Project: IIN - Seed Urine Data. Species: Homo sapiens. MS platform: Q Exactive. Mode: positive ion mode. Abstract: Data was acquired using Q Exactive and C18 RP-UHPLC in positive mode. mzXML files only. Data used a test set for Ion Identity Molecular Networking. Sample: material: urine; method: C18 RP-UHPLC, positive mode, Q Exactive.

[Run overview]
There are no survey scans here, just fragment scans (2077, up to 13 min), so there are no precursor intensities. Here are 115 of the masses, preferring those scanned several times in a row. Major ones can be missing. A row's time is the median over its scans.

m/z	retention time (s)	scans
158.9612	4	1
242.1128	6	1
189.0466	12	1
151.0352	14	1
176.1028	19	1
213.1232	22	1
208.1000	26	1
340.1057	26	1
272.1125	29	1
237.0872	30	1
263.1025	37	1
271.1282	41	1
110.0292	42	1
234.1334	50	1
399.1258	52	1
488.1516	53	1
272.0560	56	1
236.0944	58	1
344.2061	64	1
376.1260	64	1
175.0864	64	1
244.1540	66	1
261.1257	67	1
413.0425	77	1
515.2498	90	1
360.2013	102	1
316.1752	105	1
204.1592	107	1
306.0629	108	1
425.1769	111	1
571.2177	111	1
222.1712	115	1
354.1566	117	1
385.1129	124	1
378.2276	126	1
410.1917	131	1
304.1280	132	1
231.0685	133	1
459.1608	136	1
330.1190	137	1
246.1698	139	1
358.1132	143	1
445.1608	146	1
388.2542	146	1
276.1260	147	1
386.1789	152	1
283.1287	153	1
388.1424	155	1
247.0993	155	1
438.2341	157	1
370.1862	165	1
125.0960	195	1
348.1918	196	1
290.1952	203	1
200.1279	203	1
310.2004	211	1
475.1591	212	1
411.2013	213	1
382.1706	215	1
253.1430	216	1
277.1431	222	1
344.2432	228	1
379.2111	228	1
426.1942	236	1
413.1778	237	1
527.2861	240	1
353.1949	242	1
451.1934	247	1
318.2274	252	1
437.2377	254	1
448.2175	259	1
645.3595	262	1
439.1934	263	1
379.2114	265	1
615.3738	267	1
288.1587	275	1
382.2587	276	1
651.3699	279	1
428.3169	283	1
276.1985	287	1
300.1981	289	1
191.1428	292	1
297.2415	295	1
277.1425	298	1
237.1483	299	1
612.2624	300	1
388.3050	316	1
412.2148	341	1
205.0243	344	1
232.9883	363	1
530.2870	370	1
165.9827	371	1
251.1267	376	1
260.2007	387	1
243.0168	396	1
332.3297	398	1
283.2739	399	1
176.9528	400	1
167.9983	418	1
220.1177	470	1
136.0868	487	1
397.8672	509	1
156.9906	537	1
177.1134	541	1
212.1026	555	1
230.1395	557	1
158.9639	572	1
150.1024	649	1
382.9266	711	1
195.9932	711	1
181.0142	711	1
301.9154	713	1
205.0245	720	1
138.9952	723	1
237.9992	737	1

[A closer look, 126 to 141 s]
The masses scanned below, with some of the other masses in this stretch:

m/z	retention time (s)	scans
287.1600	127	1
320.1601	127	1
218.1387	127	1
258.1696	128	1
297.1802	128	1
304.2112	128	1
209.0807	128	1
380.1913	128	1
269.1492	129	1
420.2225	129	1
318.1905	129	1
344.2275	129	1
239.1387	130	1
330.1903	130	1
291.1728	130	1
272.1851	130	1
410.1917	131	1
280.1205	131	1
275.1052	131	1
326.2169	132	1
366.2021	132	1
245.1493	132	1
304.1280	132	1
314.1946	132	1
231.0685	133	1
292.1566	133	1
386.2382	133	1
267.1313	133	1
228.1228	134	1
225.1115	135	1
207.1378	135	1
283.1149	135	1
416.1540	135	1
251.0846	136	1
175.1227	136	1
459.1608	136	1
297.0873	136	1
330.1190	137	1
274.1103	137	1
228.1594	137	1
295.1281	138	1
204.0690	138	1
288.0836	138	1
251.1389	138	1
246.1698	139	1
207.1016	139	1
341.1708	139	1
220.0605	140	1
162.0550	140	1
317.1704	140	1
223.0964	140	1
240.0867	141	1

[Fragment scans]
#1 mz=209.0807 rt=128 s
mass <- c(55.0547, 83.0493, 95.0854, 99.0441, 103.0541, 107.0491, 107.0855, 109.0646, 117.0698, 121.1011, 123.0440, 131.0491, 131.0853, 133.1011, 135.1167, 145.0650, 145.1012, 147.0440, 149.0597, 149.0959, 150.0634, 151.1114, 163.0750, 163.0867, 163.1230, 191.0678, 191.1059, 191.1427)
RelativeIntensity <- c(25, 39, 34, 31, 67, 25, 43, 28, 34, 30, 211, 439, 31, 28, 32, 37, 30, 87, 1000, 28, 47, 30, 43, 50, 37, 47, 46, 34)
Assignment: The ion is C11H13O4+.
Fragment ions: 163.0750 C10H11O2+ (CH2O2 lost); 149.0597 C9H9O2+ (C2H4O2 lost); 147.0440 C9H7O2+ (C2H6O2 lost); 131.0491 C9H7O+ (C2H6O3 lost); 123.0440 C7H7O2+ (C4H6O2 lost); 107.0855 C8H11+ (C3H2O4 lost); 103.0541 C8H7+ (C3H6O4 lost)

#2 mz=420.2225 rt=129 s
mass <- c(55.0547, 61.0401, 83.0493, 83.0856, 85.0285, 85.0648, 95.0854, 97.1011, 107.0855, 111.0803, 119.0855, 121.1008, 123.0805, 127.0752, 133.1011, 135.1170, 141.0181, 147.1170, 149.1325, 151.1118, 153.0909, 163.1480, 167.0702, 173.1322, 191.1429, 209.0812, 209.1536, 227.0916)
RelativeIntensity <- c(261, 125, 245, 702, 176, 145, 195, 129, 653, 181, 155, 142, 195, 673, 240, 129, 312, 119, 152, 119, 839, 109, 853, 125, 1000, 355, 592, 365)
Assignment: C19H34NO9+; most likely C19H30O9 as [M+NH4]+. No structure assigned.
Fragment ions: 227.0916 C11H15O5+ (C8H19NO4 lost); 209.1536 C13H21O2+; 209.0812 C11H13O4+; 191.1429 C13H19O+; 173.1322 C13H17+; 167.0702 C9H11O3+; 163.1480 C12H19+; 153.0909 C9H13O2+; 151.1118 C10H15O+; 149.1325 C11H17+; 147.1170 C11H15+; 141.0181 C6H5O4+; 135.1170 C10H15+; 133.1011 C10H13+; 127.0752 C7H11O2+; 123.0805 C8H11O+; 121.1008 C9H13+; 119.0855 C9H11+; 111.0803 C7H11O+; 107.0855 C8H11+; 97.1011 C7H13+; 95.0854 C7H11+; 85.0648 C5H9O+; 85.0285 C4H5O2+; 83.0856 C6H11+; 83.0493 C5H7O+; 55.0547 C4H7+

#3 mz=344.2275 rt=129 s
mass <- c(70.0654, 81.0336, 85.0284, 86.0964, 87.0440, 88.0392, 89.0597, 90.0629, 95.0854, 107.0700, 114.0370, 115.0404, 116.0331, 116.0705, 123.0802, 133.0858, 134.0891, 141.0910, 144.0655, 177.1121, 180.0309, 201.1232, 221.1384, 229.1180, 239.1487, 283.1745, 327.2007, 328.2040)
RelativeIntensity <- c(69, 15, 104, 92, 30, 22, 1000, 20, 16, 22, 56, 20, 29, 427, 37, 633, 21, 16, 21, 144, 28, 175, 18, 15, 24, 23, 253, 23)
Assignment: The ion is C14H34NO8+.
Fragment ions: 327.2007 C14H31O8+ (NH3 lost); 177.1121 C8H17O4+; 133.0858 C6H13O3+; 89.0597 C4H9O2+; 85.0284 C4H5O2+

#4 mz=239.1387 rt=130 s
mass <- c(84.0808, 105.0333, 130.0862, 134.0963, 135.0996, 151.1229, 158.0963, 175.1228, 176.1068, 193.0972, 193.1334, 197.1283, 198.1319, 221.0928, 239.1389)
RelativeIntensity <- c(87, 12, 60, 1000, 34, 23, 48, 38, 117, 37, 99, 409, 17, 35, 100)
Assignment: C12H19N2O3+; most likely C12H18N2O3 as [M+H]+. No structure assigned.
Fragment ions: 239.1389 precursor; 197.1283 C10H17N2O2+ (C2H2O lost); 193.1334 C11H17N2O+ (CH2O2 lost); 176.1068 C11H14NO+ (CH5NO2 lost); 158.0963 C11H12N+; 134.0963 C9H12N+ (C3H7NO3 lost); 130.0862 C6H12NO2+ (C6H7NO lost); 84.0808 C5H10N+ (C7H9NO3 lost)
Structure candidates for C12H18N2O3 [M+H]+, most likely first: 0.13 CC(=O)NC(CCCCn1cccc1)C(=O)O (in silico); 0.06 CC(=O)c1cccn1CCCCC(N)C(=O)O (in silico); 0.81 not listed

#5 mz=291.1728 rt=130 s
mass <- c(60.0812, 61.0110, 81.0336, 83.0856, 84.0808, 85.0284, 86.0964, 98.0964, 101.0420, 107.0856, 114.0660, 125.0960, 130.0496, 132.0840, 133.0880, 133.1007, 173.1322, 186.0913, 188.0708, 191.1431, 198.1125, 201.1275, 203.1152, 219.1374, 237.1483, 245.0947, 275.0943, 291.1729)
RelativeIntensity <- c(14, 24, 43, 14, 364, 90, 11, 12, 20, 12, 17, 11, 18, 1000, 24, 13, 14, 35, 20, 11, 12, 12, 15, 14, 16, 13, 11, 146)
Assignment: Level 3: related to the [M+H]+ ion of Met-Leu, CSCCC(N)C(=O)NC(CC(C)C)C(=O)O, with +C2H4 (+28.0313 Da). Formula C13H26N2O3S, [M+H]+. The formula is firmer than the structure.
Fragment ions: 291.1729 precursor; 198.1125 C10H16NO3+; 132.0840 C6H14NS+ (C7H13NO3 lost); 98.0964 C6H12N+ (C7H15NO3S lost); 86.0964 C5H12N+; 84.0808 C5H10N+; 61.0110 C2H5S+

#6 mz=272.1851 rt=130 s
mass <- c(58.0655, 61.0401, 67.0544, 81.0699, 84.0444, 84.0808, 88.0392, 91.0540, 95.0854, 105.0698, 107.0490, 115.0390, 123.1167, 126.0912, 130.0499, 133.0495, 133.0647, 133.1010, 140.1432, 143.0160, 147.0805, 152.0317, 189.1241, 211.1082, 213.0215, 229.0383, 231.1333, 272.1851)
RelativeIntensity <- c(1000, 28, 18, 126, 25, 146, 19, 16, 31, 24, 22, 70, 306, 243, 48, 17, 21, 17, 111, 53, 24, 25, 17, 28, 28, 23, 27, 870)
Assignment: C14H26NO4+; most likely C14H25NO4 as [M+H]+. No structure assigned.
Fragment ions: 272.1851 precursor; 140.1432 C9H18N+ (C5H8O4 lost); 130.0499 C5H8NO3+ (C9H18O lost); 126.0912 C7H12NO+ (C7H14O3 lost); 123.1167 C9H15+ (C5H11NO4 lost); 115.0390 C5H7O3+ (C9H19NO lost); 84.0808 C5H10N+ (C9H16O4 lost); 81.0699 C6H9+ (C8H17NO4 lost); 58.0655 C3H8N+
Structure candidates for C14H25NO4 [M+H]+, most likely first: 0.23 CC1(C)CC(OC(=O)CCCC(=O)O)CC(C)(C)N1; 0.13 COC(=O)CCC(=O)OC1CC(C)(C)NC(C)(C)C1; 0.04 CC(CC(=O)OC1CC(C)(C)NC(C)(C)C1)C(=O)O; 0.60 not listed

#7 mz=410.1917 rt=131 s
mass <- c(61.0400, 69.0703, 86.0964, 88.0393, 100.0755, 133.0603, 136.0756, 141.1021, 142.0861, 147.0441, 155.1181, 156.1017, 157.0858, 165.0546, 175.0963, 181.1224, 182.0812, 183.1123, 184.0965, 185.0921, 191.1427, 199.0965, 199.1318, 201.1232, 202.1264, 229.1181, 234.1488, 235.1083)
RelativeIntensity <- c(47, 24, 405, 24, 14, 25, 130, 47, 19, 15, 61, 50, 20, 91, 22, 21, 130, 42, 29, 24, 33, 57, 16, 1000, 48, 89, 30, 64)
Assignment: Tentatively Asp-Ile-Tyr, CCC(C)C(NC(=O)C(N)CC(=O)O)C(=O)NC(Cc1ccc(O)cc1)C(=O)O or a related isomer (C19H27N3O7, [M+H]+).
Fragment ions: 235.1083 C12H15N2O3+ (C7H13NO4 lost); 229.1181 C10H17N2O4+ (C9H11NO3 lost); 201.1232 C9H17N2O3+; 199.0965 C10H15O4+; 183.1123 C9H15N2O2+; 182.0812 C9H12NO3+; 165.0546 C9H9O3+; 156.1017 C8H14NO2+; 155.1181 C8H15N2O+; 141.1021 C7H13N2O+; 136.0756 C8H10NO+; 86.0964 C5H12N+
Structure candidates for C19H27N3O7 [M+H]+, most likely first: 0.32 Asp-Ile-Tyr, CCC(C)C(NC(=O)C(N)CC(=O)O)C(=O)NC(Cc1ccc(O)cc1)C(=O)O; 0.08 Asp-Leu-Tyr, CC(C)CC(NC(=O)C(N)CC(=O)O)C(=O)NC(Cc1ccc(O)cc1)C(=O)O; 0.60 not listed

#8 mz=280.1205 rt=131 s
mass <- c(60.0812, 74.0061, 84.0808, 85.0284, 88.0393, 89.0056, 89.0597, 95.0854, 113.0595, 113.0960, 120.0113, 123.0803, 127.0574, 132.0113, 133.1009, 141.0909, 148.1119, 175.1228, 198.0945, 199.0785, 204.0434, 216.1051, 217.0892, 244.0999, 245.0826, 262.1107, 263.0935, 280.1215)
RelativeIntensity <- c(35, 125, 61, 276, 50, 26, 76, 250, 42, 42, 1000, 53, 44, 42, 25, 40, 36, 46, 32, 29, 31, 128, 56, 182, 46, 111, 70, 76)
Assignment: C11H22NO5S+; most likely C11H21NO5S as [M+H]+. No structure assigned.
Fragment ions: 280.1215 precursor; 263.0935 C11H19O5S+ (NH3 lost); 262.1107 C11H20NO4S+ (H2O lost); 244.0999 C11H18NO3S+ (2 H2O lost); 217.0892 C10H17O3S+ (CH5NO2 lost); 216.1051 C10H18NO2S+ (CH2O2 + H2O lost); 141.0909 C8H13O2+ (C3H9NO3S lost); 132.0113 C4H6NO2S+ (C7H16O3 lost); 127.0574 C7H11S+ (C4H11NO5 lost); 123.0803 C8H11O+; 120.0113 C3H6NO2S+ (C8H16O3 lost); 113.0960 C7H13O+ (C4H9NO4S lost); 113.0595 C6H9O2+ (C5H13NO3S lost); 95.0854 C7H11+ (C4H11NO5S lost); 89.0597 C4H9O2+ (C7H13NO3S lost); 88.0393 C3H6NO2+ (C8H16O3S lost); 85.0284 C4H5O2+ (C7H17NO3S lost); 84.0808 C5H10N+ (C6H12O5S lost); 74.0061 C2H4NS+
Structure candidates for C11H21NO5S [M+H]+, most likely first: 0.15 CCCCCC(O)C(SCC(N)C(=O)O)C(=O)O (in silico); 0.85 not listed

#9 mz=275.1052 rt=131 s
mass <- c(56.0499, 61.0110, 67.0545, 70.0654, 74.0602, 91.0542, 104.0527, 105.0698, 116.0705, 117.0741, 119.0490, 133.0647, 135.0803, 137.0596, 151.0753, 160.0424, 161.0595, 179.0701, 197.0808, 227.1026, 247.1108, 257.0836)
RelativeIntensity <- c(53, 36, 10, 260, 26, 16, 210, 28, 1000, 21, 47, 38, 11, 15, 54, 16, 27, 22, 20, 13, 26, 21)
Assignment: C11H19N2O4S+; most likely C11H18N2O4S as [M+H]+. No structure assigned. Likely class: Carboxylic acids and derivatives.
Fragment ions: 151.0753 C9H11O2+ (C2H8N2O2S lost); 119.0490 C8H7O+; 116.0705 C5H10NO2+ (C6H9NO2S lost); 104.0527 C4H10NS+ (C7H9NO4 lost); 70.0654 C4H8N+; 56.0499 C3H6N+
Structure candidates for C11H18N2O4S [M+H]+, most likely first: 0.23 CSCCC(NC=O)C(=O)N1CCCC1C(=O)O (in silico); 0.77 not listed

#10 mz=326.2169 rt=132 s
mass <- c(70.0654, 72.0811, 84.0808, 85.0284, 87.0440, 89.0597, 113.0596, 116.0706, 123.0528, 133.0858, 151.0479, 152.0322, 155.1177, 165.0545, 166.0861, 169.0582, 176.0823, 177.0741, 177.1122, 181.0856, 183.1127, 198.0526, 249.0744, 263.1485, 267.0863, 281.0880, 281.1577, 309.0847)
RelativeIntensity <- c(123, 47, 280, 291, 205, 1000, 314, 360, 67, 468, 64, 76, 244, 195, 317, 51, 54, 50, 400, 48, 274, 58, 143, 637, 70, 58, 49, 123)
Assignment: The ion is C14H32NO7+. This ion alone may not settle the call.
Fragment ions: 263.1485 C12H23O6+; 177.1122 C8H17O4+ (C6H15NO3 lost); 166.0861 C9H12NO2+; 165.0545 C9H9O3+; 133.0858 C6H13O3+ (C8H19NO4 lost); 116.0706 C5H10NO2+; 113.0596 C6H9O2+; 89.0597 C4H9O2+; 87.0440 C4H7O2+; 85.0284 C4H5O2+; 84.0808 C5H10N+; 72.0811 C4H10N+; 70.0654 C4H8N+

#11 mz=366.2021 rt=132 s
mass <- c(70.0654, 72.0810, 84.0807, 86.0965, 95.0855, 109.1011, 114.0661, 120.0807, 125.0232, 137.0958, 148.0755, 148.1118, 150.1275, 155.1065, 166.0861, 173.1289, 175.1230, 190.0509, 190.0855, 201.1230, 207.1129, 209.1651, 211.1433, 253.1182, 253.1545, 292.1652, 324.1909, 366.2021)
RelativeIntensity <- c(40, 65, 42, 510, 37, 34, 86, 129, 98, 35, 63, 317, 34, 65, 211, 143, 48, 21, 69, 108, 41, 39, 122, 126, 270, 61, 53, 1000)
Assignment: C18H28N3O5+; most likely C18H27N3O5 as [M+H]+. No structure assigned.
Fragment ions: 366.2021 precursor; 324.1909 C16H26N3O4+ (C2H2O lost); 292.1652 C15H22N3O3+ (C3H6O2 lost); 253.1545 C13H21N2O3+ (C5H7NO2 lost); 253.1182 C12H17N2O4+ (C6H11NO lost); 211.1433 C11H19N2O2+ (C7H9NO3 lost); 209.1651 C12H21N2O+ (C6H7NO4 lost); 207.1129 C11H15N2O2+ (C7H13NO3 lost); 201.1230 C9H17N2O3+ (C9H11NO2 lost); 190.0855 C11H12NO2+ (C7H16N2O3 lost); 175.1230 C11H15N2+ (C7H13NO5 lost); 173.1289 C8H17N2O2+ (C10H11NO3 lost); 166.0861 C9H12NO2+; 155.1065 C9H15O2+; 150.1275 C10H16N+; 148.1118 C10H14N+; 148.0755 C9H10NO+; 137.0958 C9H13O+; 125.0232 C6H5O3+; 120.0807 C8H10N+; 114.0661 C4H8N3O+; 109.1011 C8H13+; 95.0855 C7H11+; 86.0965 C5H12N+; 84.0807 C5H10N+; 72.0810 C4H10N+; 70.0654 C4H8N+
Structure candidates for C18H27N3O5 [M+H]+, most likely first: 0.19 Leu-Ser-Phe, CC(C)CC(N)C(=O)NC(CO)C(=O)NC(Cc1ccccc1)C(=O)O; 0.15 Ser-Leu-Phe, CC(C)CC(NC(=O)C(N)CO)C(=O)NC(Cc1ccccc1)C(=O)O; 0.10 Ile-Ser-Phe, CCC(C)C(N)C(=O)NC(CO)C(=O)NC(Cc1ccccc1)C(=O)O; 0.07 CC(C)CC(NC(=O)C(O)CN)C(=O)NC(Cc1ccccc1)C(=O)O; 0.07 Ser-Ile-Phe, CCC(C)C(NC(=O)C(N)CO)C(=O)NC(Cc1ccccc1)C(=O)O; 0.42 not listed

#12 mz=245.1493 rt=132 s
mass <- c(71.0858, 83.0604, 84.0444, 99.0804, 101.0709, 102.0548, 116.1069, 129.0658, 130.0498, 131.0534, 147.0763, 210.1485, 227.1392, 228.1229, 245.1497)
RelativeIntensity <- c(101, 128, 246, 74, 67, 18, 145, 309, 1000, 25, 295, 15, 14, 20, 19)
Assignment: C11H20N2O4, [M+H]+, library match (level 2). SMILES CCCCCC(=O)NC(CCC(N)=O)C(=O)O.
Fragment ions: 245.1497 precursor; 228.1229 C11H18NO4+ (NH3 lost); 227.1392 C11H19N2O3+ (H2O lost); 147.0763 C5H11N2O3+ from *NC(CCC(N)=O)C(=O)O; 130.0498 C5H8NO3+ from *C(CCC(N)=O)C(=O)O; 129.0658 C5H9N2O2+ (C6H12O2 lost); 116.1069 C6H14NO+ from *NC(=O)CCCCC; 102.0548 C4H8NO2+ (C7H13NO2 lost); 101.0709 C4H9N2O+ (C7H12O3 lost); 99.0804 C6H11O+ from *C(=O)CCCCC; 84.0444 C4H6NO+ (C7H15NO3 lost); 83.0604 C4H7N2+ (C7H14O4 lost); 71.0858 C5H11+ from *CCCCC

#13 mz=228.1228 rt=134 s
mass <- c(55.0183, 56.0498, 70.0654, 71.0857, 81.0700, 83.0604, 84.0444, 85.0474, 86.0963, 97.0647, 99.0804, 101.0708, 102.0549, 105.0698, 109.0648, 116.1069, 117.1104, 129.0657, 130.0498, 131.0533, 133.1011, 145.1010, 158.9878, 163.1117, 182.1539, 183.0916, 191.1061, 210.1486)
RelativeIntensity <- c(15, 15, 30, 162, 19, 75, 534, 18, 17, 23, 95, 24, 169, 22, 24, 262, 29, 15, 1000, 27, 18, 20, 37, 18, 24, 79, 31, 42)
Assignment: Elutes with scan 12, and the two masses fit one molecule, C11H20N2O4, as [M+H]+ there and [M+H-NH3]+ here. That would make the ion C11H18NO4+.
Fragment ions: 130.0498 C5H8NO3+ (C6H10O lost); 116.1069 C6H14NO+ (C5H4O3 lost); 102.0549 C4H8NO2+ (C7H10O2 lost); 99.0804 C6H11O+ (C5H7NO3 lost); 84.0444 C4H6NO+ (C7H12O3 lost); 71.0857 C5H11+ (C6H7NO4 lost)

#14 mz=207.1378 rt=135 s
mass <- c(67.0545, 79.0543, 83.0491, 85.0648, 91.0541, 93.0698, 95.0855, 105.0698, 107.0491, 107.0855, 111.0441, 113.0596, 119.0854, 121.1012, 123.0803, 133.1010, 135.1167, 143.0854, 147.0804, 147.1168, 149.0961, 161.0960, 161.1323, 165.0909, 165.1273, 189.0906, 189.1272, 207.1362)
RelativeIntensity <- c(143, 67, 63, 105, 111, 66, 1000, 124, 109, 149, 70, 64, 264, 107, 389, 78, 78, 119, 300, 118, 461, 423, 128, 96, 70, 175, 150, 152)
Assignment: The ion is C13H19O2+.
Fragment ions: 207.1362 precursor; 189.1272 C13H17O+ (H2O lost); 165.1273 C11H17O+ (C2H2O lost); 165.0909 C10H13O2+ (C3H6 lost); 161.1323 C12H17+ (CH2O2 lost); 161.0960 C11H13O+ (C2H6O lost); 149.0961 C10H13O+ (C3H6O lost); 147.1168 C11H15+ (C2H4O2 lost); 147.0804 C10H11O+ (C3H8O lost); 143.0854 C11H11+; 135.1167 C10H15+ (C3H4O2 lost); 133.1010 C10H13+ (C3H6O2 lost); 123.0803 C8H11O+ (C5H8O lost); 121.1012 C9H13+ (C4H6O2 lost); 119.0854 C9H11+ (C4H8O2 lost); 113.0596 C6H9O2+ (C7H10 lost); 111.0441 C6H7O2+ (C7H12 lost); 107.0855 C8H11+ (C5H8O2 lost); 107.0491 C7H7O+ (C6H12O lost); 105.0698 C8H9+ (C5H10O2 lost); 95.0855 C7H11+ (C6H8O2 lost); 93.0698 C7H9+ (C6H10O2 lost); 91.0541 C7H7+ (C6H12O2 lost); 85.0648 C5H9O+ (C8H10O lost); 83.0491 C5H7O+ (C8H12O lost); 79.0543 C6H7+ (C7H12O2 lost); 67.0545 C5H7+ (C8H12O2 lost)

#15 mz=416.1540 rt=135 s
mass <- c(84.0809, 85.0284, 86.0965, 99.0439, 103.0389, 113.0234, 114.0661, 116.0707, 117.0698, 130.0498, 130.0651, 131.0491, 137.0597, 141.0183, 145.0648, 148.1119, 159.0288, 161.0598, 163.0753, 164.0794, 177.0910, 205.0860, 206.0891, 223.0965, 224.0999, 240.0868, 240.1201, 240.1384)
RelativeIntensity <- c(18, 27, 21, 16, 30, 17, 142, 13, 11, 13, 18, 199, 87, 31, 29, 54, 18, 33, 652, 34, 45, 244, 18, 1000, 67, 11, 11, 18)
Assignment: C18H26NO10+; most likely C18H22O10 as [M+NH4]+. No structure assigned.
Fragment ions: 223.0965 C12H15O4+ (C6H11NO6 lost); 205.0860 C12H13O3+; 177.0910 C11H13O2+; 163.0753 C10H11O2+; 137.0597 C8H9O2+; 131.0491 C9H7O+
Structure candidates for C18H22O10 [M+NH4]+, most likely first: 0.25 COc1cc(CC2CCC(=O)O2)ccc1OC1OC(C(=O)O)C(O)C(O)C1O; 0.07 COc1ccc(CC2CCC(=O)O2)cc1OC1OC(C(=O)O)C(O)C(O)C1O; 0.68 not listed

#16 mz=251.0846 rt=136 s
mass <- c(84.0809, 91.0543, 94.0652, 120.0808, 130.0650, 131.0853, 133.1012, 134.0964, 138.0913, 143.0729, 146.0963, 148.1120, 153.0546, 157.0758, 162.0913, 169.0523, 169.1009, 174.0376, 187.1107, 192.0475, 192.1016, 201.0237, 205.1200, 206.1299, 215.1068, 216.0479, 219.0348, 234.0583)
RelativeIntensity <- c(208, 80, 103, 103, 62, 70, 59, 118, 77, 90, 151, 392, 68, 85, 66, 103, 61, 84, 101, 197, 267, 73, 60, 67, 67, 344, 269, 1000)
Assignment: C12H15N2O2S+; most likely C12H14N2O2S as [M+H]+. No structure assigned.
Fragment ions: 234.0583 C12H12NO2S+ (NH3 lost); 219.0348 C11H9NO2S+•; 216.0479 C12H10NOS+ (H2O + NH3 lost); 192.1016 C11H14NO2+ (CHNS lost); 192.0475 C10H10NOS+ (C2H5NO lost); 174.0376 C10H8NS+ (C2H7NO2 lost); 169.0523 C11H7NO+•; 162.0913 C10H12NO+ (C2H3NOS lost); 157.0758 C10H9N2+ (C2H6O2S lost); 148.1120 C10H14N+ (C2HNO2S lost); 146.0963 C10H12N+ (C2H3NO2S lost); 138.0913 C8H12NO+ (C4H3NOS lost); 134.0964 C9H12N+ (C3H3NO2S lost); 133.1012 C10H13+ (C2H2N2O2S lost); 131.0853 C10H11+ (C2H4N2O2S lost); 130.0650 C9H8N+ (C3H7NO2S lost); 120.0808 C8H10N+ (C4H5NO2S lost); 94.0652 C6H8N+ (C6H7NO2S lost); 91.0543 C7H7+ (C5H8N2O2S lost); 84.0809 C5H10N+ (C7H5NO2S lost)

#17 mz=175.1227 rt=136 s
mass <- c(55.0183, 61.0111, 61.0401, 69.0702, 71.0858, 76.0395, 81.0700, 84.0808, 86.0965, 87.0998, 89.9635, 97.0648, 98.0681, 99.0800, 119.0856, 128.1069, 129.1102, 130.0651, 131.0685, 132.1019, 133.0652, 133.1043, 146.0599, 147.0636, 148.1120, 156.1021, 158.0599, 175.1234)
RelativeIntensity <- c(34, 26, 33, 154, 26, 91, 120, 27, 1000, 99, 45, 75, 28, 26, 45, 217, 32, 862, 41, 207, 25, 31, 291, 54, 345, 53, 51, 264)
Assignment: C11H15N2+; most likely C11H14N2 as [M+H]+. No structure assigned.
Fragment ions: 175.1234 precursor; 148.1120 C10H14N+ (HCN lost); 130.0651 C9H8N+ (C2H7N lost); 119.0856 C9H11+ (C2H4N2 lost); 86.0965 C5H12N+ (C6H3N lost); 81.0700 C6H9+ (C5H6N2 lost); 69.0702 C5H9+ (C6H6N2 lost)
Structure candidates for C11H14N2 [M+H]+, most likely first: 0.35 Gramine, CN(C)Cc1c[nH]c2ccccc12; 0.65 not listed

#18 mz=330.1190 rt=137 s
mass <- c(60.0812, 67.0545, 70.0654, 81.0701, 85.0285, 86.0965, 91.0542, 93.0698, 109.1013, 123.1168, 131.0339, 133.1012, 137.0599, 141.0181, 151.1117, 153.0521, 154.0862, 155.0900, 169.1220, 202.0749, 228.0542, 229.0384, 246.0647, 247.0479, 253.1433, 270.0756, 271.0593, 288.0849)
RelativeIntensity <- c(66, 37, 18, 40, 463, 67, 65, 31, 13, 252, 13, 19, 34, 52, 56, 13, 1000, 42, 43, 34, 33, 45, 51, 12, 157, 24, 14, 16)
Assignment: C14H20NO8+; most likely C14H19NO8 as [M+H]+. No structure assigned.
Fragment ions: 169.1220 C10H17O2+ (C4H3NO6 lost); 154.0862 C8H12NO2+ (C6H8O6 lost); 151.1117 C10H15O+ (C4H5NO7 lost); 141.0181 C6H5O4+ (C8H15NO4 lost); 123.1168 C9H15+; 91.0542 C7H7+; 86.0965 C5H12N+; 85.0285 C4H5O2+; 60.0812 C3H10N+

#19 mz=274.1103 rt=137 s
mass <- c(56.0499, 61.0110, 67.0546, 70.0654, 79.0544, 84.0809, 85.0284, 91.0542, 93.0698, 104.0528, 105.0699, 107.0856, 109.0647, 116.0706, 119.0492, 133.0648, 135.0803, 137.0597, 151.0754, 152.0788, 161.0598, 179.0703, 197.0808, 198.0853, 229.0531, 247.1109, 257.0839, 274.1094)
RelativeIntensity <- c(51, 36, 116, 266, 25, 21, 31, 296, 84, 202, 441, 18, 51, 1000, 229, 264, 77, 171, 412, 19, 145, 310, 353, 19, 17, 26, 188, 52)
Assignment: Tentative composition C12H20NO4S+.
Fragment ions: 274.1094 precursor; 257.0839 C12H17O4S+ (NH3 lost); 197.0808 C10H13O4+ (C2H7NS lost); 179.0703 C10H11O3+; 161.0598 C10H9O2+; 151.0754 C9H11O2+ (C3H9NO2S lost); 137.0597 C8H9O2+ (C4H11NO2S lost); 135.0803 C9H11O+ (C3H9NO3S lost); 133.0648 C9H9O+; 119.0492 C8H7O+; 116.0706 C5H10NO2+ (C7H10O2S lost); 109.0647 C7H9O+ (C5H11NO3S lost); 105.0699 C8H9+ (C4H11NO4S lost); 104.0528 C4H10NS+ (C8H10O4 lost); 93.0698 C7H9+ (C5H11NO4S lost); 91.0542 C7H7+ (C5H13NO4S lost); 70.0654 C4H8N+; 67.0546 C5H7+; 56.0499 C3H6N+

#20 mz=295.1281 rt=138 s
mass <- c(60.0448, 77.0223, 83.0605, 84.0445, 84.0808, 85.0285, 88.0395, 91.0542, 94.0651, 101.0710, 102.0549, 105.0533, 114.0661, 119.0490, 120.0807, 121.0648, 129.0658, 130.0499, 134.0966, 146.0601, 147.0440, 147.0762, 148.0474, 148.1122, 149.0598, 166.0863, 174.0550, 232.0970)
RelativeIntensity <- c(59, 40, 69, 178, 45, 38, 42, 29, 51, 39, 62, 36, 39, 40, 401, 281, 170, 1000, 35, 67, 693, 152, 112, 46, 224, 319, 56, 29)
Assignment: Level 3: related to FA 9:4 amide of glutamine, with +O (+15.9949 Da). Likely C14H18N2O5, observed as [M+H]+. Likely change: an extra oxygen (hydroxylated or oxidized form). Treat the relationship as a lead only.
Fragment ions: 166.0863 C9H12NO2+ (C5H7NO3 lost); 149.0598 C9H9O2+ (C5H10N2O3 lost); 147.0762 C5H11N2O3+ (C9H8O2 lost); 147.0440 C9H7O2+ (C5H12N2O3 lost); 130.0499 C5H8NO3+ (C9H11NO2 lost); 129.0658 C5H9N2O2+ (C9H10O3 lost); 121.0648 C8H9O+ (C6H10N2O4 lost); 120.0807 C8H10N+ (C6H9NO5 lost); 102.0549 C4H8NO2+ (C10H11NO3 lost); 101.0710 C4H9N2O+ (C10H10O4 lost); 91.0542 C7H7+; 84.0808 C5H10N+; 84.0445 C4H6NO+; 83.0605 C4H7N2+

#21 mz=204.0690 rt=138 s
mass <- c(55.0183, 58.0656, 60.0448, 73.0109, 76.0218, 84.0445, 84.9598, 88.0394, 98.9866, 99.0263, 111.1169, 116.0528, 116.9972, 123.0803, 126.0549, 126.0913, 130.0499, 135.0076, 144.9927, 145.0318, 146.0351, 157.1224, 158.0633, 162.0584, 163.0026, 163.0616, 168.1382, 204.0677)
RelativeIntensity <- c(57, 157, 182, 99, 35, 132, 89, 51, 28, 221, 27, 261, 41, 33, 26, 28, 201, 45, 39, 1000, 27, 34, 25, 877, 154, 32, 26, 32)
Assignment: The ion is C8H14NO3S+. Likely class: Carboxylic acids and derivatives.
Fragment ions: 204.0677 precursor; 162.0584 C6H12NO2S+ (C2H2O lost); 145.0318 C6H9O2S+ (C2H5NO lost); 130.0499 C5H8NO3+ (C3H6S lost); 116.0528 C5H10NS+ (C3H4O3 lost); 99.0263 C5H7S+ (C3H7NO3 lost); 88.0394 C3H6NO2+ (C5H8OS lost); 84.0445 C4H6NO+ (C4H8O2S lost); 73.0109 C3H5S+ (C5H9NO3 lost); 60.0448 C2H6NO+ (C6H8O2S lost); 58.0656 C3H8N+ (C5H6O3S lost); 55.0183 C3H3O+ (C5H11NO2S lost)

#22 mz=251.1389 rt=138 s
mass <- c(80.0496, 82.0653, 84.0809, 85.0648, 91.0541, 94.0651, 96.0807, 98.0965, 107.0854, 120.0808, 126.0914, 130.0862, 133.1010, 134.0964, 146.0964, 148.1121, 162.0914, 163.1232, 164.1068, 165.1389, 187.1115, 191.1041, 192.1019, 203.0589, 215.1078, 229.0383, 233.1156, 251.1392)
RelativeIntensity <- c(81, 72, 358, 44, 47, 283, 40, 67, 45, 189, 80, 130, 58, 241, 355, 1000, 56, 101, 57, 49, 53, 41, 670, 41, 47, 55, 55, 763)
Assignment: The ion is C13H19N2O3+.
Fragment ions: 251.1392 precursor; 192.1019 C11H14NO2+ (C2H5NO lost); 165.1389 C10H17N2+ (C3H2O3 lost); 164.1068 C10H14NO+ (C3H5NO2 lost); 163.1232 C10H15N2+ (C3H4O3 lost); 162.0914 C10H12NO+ (C3H7NO2 lost); 148.1121 C10H14N+ (C3H5NO3 lost); 146.0964 C10H12N+ (C3H7NO3 lost); 134.0964 C9H12N+ (C4H7NO3 lost); 133.1010 C10H13+ (C3H6N2O3 lost); 130.0862 C6H12NO2+ (C7H7NO lost); 126.0914 C7H12NO+ (C6H7NO2 lost); 120.0808 C8H10N+ (C5H9NO3 lost); 107.0854 C8H11+ (C5H8N2O3 lost); 98.0965 C6H12N+ (C7H7NO3 lost); 96.0807 C6H10N+ (C7H9NO3 lost); 94.0651 C6H8N+ (C7H11NO3 lost); 91.0541 C7H7+ (C6H12N2O3 lost); 85.0648 C5H9O+ (C8H10N2O2 lost); 84.0809 C5H10N+ (C8H9NO3 lost); 82.0653 C5H8N+ (C8H11NO3 lost); 80.0496 C5H6N+ (C8H13NO3 lost)

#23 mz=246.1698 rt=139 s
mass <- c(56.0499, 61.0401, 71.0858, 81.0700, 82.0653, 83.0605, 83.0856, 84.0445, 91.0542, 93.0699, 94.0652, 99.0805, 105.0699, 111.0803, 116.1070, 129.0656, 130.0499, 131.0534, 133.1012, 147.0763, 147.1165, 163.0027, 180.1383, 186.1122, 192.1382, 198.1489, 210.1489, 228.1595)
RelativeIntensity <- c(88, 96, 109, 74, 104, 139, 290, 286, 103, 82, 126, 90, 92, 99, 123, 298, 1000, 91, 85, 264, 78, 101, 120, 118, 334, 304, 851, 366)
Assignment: The ion is C12H24NO4+.
Fragment ions: 228.1595 C12H22NO3+ (H2O lost); 210.1489 C12H20NO2+ (2 H2O lost); 198.1489 C11H20NO2+ (CH4O2 lost); 192.1382 C12H18NO+ (3 H2O lost); 186.1122 C9H16NO3+ (C3H8O lost); 180.1383 C11H18NO+; 147.1165 C11H15+; 133.1012 C10H13+; 130.0499 C5H8NO3+ (C7H16O lost); 116.1070 C6H14NO+ (C6H10O3 lost); 111.0803 C7H11O+ (C5H13NO3 lost); 105.0699 C8H9+; 99.0805 C6H11O+ (C6H13NO3 lost); 94.0652 C6H8N+; 93.0699 C7H9+; 91.0542 C7H7+; 84.0445 C4H6NO+ (C8H18O3 lost); 83.0856 C6H11+ (C6H13NO4 lost); 82.0653 C5H8N+ (C7H16O4 lost); 81.0700 C6H9+ (C6H15NO4 lost); 71.0858 C5H11+ (C7H13NO4 lost); 56.0499 C3H6N+ (C9H18O4 lost)

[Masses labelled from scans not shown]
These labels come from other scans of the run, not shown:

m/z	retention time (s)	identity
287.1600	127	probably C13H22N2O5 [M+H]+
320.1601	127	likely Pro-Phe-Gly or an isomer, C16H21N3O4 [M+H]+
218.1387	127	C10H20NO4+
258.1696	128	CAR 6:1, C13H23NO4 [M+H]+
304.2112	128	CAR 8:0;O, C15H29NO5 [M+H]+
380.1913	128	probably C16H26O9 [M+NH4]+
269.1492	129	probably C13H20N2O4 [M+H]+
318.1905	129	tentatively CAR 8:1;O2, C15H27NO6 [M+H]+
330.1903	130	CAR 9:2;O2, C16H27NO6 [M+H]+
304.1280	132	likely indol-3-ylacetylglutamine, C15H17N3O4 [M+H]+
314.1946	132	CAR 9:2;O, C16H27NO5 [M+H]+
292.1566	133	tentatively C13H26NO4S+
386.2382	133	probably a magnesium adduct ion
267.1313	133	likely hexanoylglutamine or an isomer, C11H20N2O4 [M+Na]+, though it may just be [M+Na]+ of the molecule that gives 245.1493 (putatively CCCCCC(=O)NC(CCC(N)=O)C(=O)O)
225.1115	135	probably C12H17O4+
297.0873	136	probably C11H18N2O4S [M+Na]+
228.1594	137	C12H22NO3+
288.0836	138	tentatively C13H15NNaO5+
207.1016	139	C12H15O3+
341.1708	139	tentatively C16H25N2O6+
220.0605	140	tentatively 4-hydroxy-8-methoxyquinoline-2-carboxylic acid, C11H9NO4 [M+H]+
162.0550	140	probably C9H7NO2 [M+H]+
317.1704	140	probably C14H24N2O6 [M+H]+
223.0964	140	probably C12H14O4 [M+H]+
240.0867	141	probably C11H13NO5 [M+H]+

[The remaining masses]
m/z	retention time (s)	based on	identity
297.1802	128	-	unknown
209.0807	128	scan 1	C11H13O4+
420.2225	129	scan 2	probably C19H30O9 [M+NH4]+
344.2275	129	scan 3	C14H34NO8+
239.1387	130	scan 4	probably C12H18N2O3 [M+H]+
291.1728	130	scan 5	probably C13H26N2O3S [M+H]+
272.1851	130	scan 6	probably C14H25NO4 [M+H]+
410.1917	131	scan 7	tentatively Asp-Ile-Tyr or an isomer, C19H27N3O7 [M+H]+
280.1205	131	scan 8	probably C11H21NO5S [M+H]+
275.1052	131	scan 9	probably C11H18N2O4S [M+H]+
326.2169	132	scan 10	probably C14H32NO7+
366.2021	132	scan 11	probably C18H27N3O5 [M+H]+
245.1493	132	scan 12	putatively CCCCCC(=O)NC(CCC(N)=O)C(=O)O, C11H20N2O4 [M+H]+
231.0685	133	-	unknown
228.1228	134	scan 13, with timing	probably [M+H-NH3]+ of the molecule that gives 245.1493 (putatively CCCCCC(=O)NC(CCC(N)=O)C(=O)O)
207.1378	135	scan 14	C13H19O2+
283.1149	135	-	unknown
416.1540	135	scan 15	probably C18H22O10 [M+NH4]+
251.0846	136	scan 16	probably C12H14N2O2S [M+H]+
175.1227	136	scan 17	probably C11H14N2 [M+H]+
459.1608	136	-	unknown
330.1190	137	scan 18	probably C14H19NO8 [M+H]+
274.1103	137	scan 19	tentatively C12H20NO4S+
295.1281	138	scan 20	probably C14H18N2O5 [M+H]+
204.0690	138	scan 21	C8H14NO3S+
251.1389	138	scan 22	C13H19N2O3+
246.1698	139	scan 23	C12H24NO4+

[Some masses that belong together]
- At 132 s, 2 masses probably come from one molecule, putatively CCCCCC(=O)NC(CCC(N)=O)C(=O)O (C11H20N2O4): 245.1493 [M+H]+ and 228.1228 [M+H-NH3]+.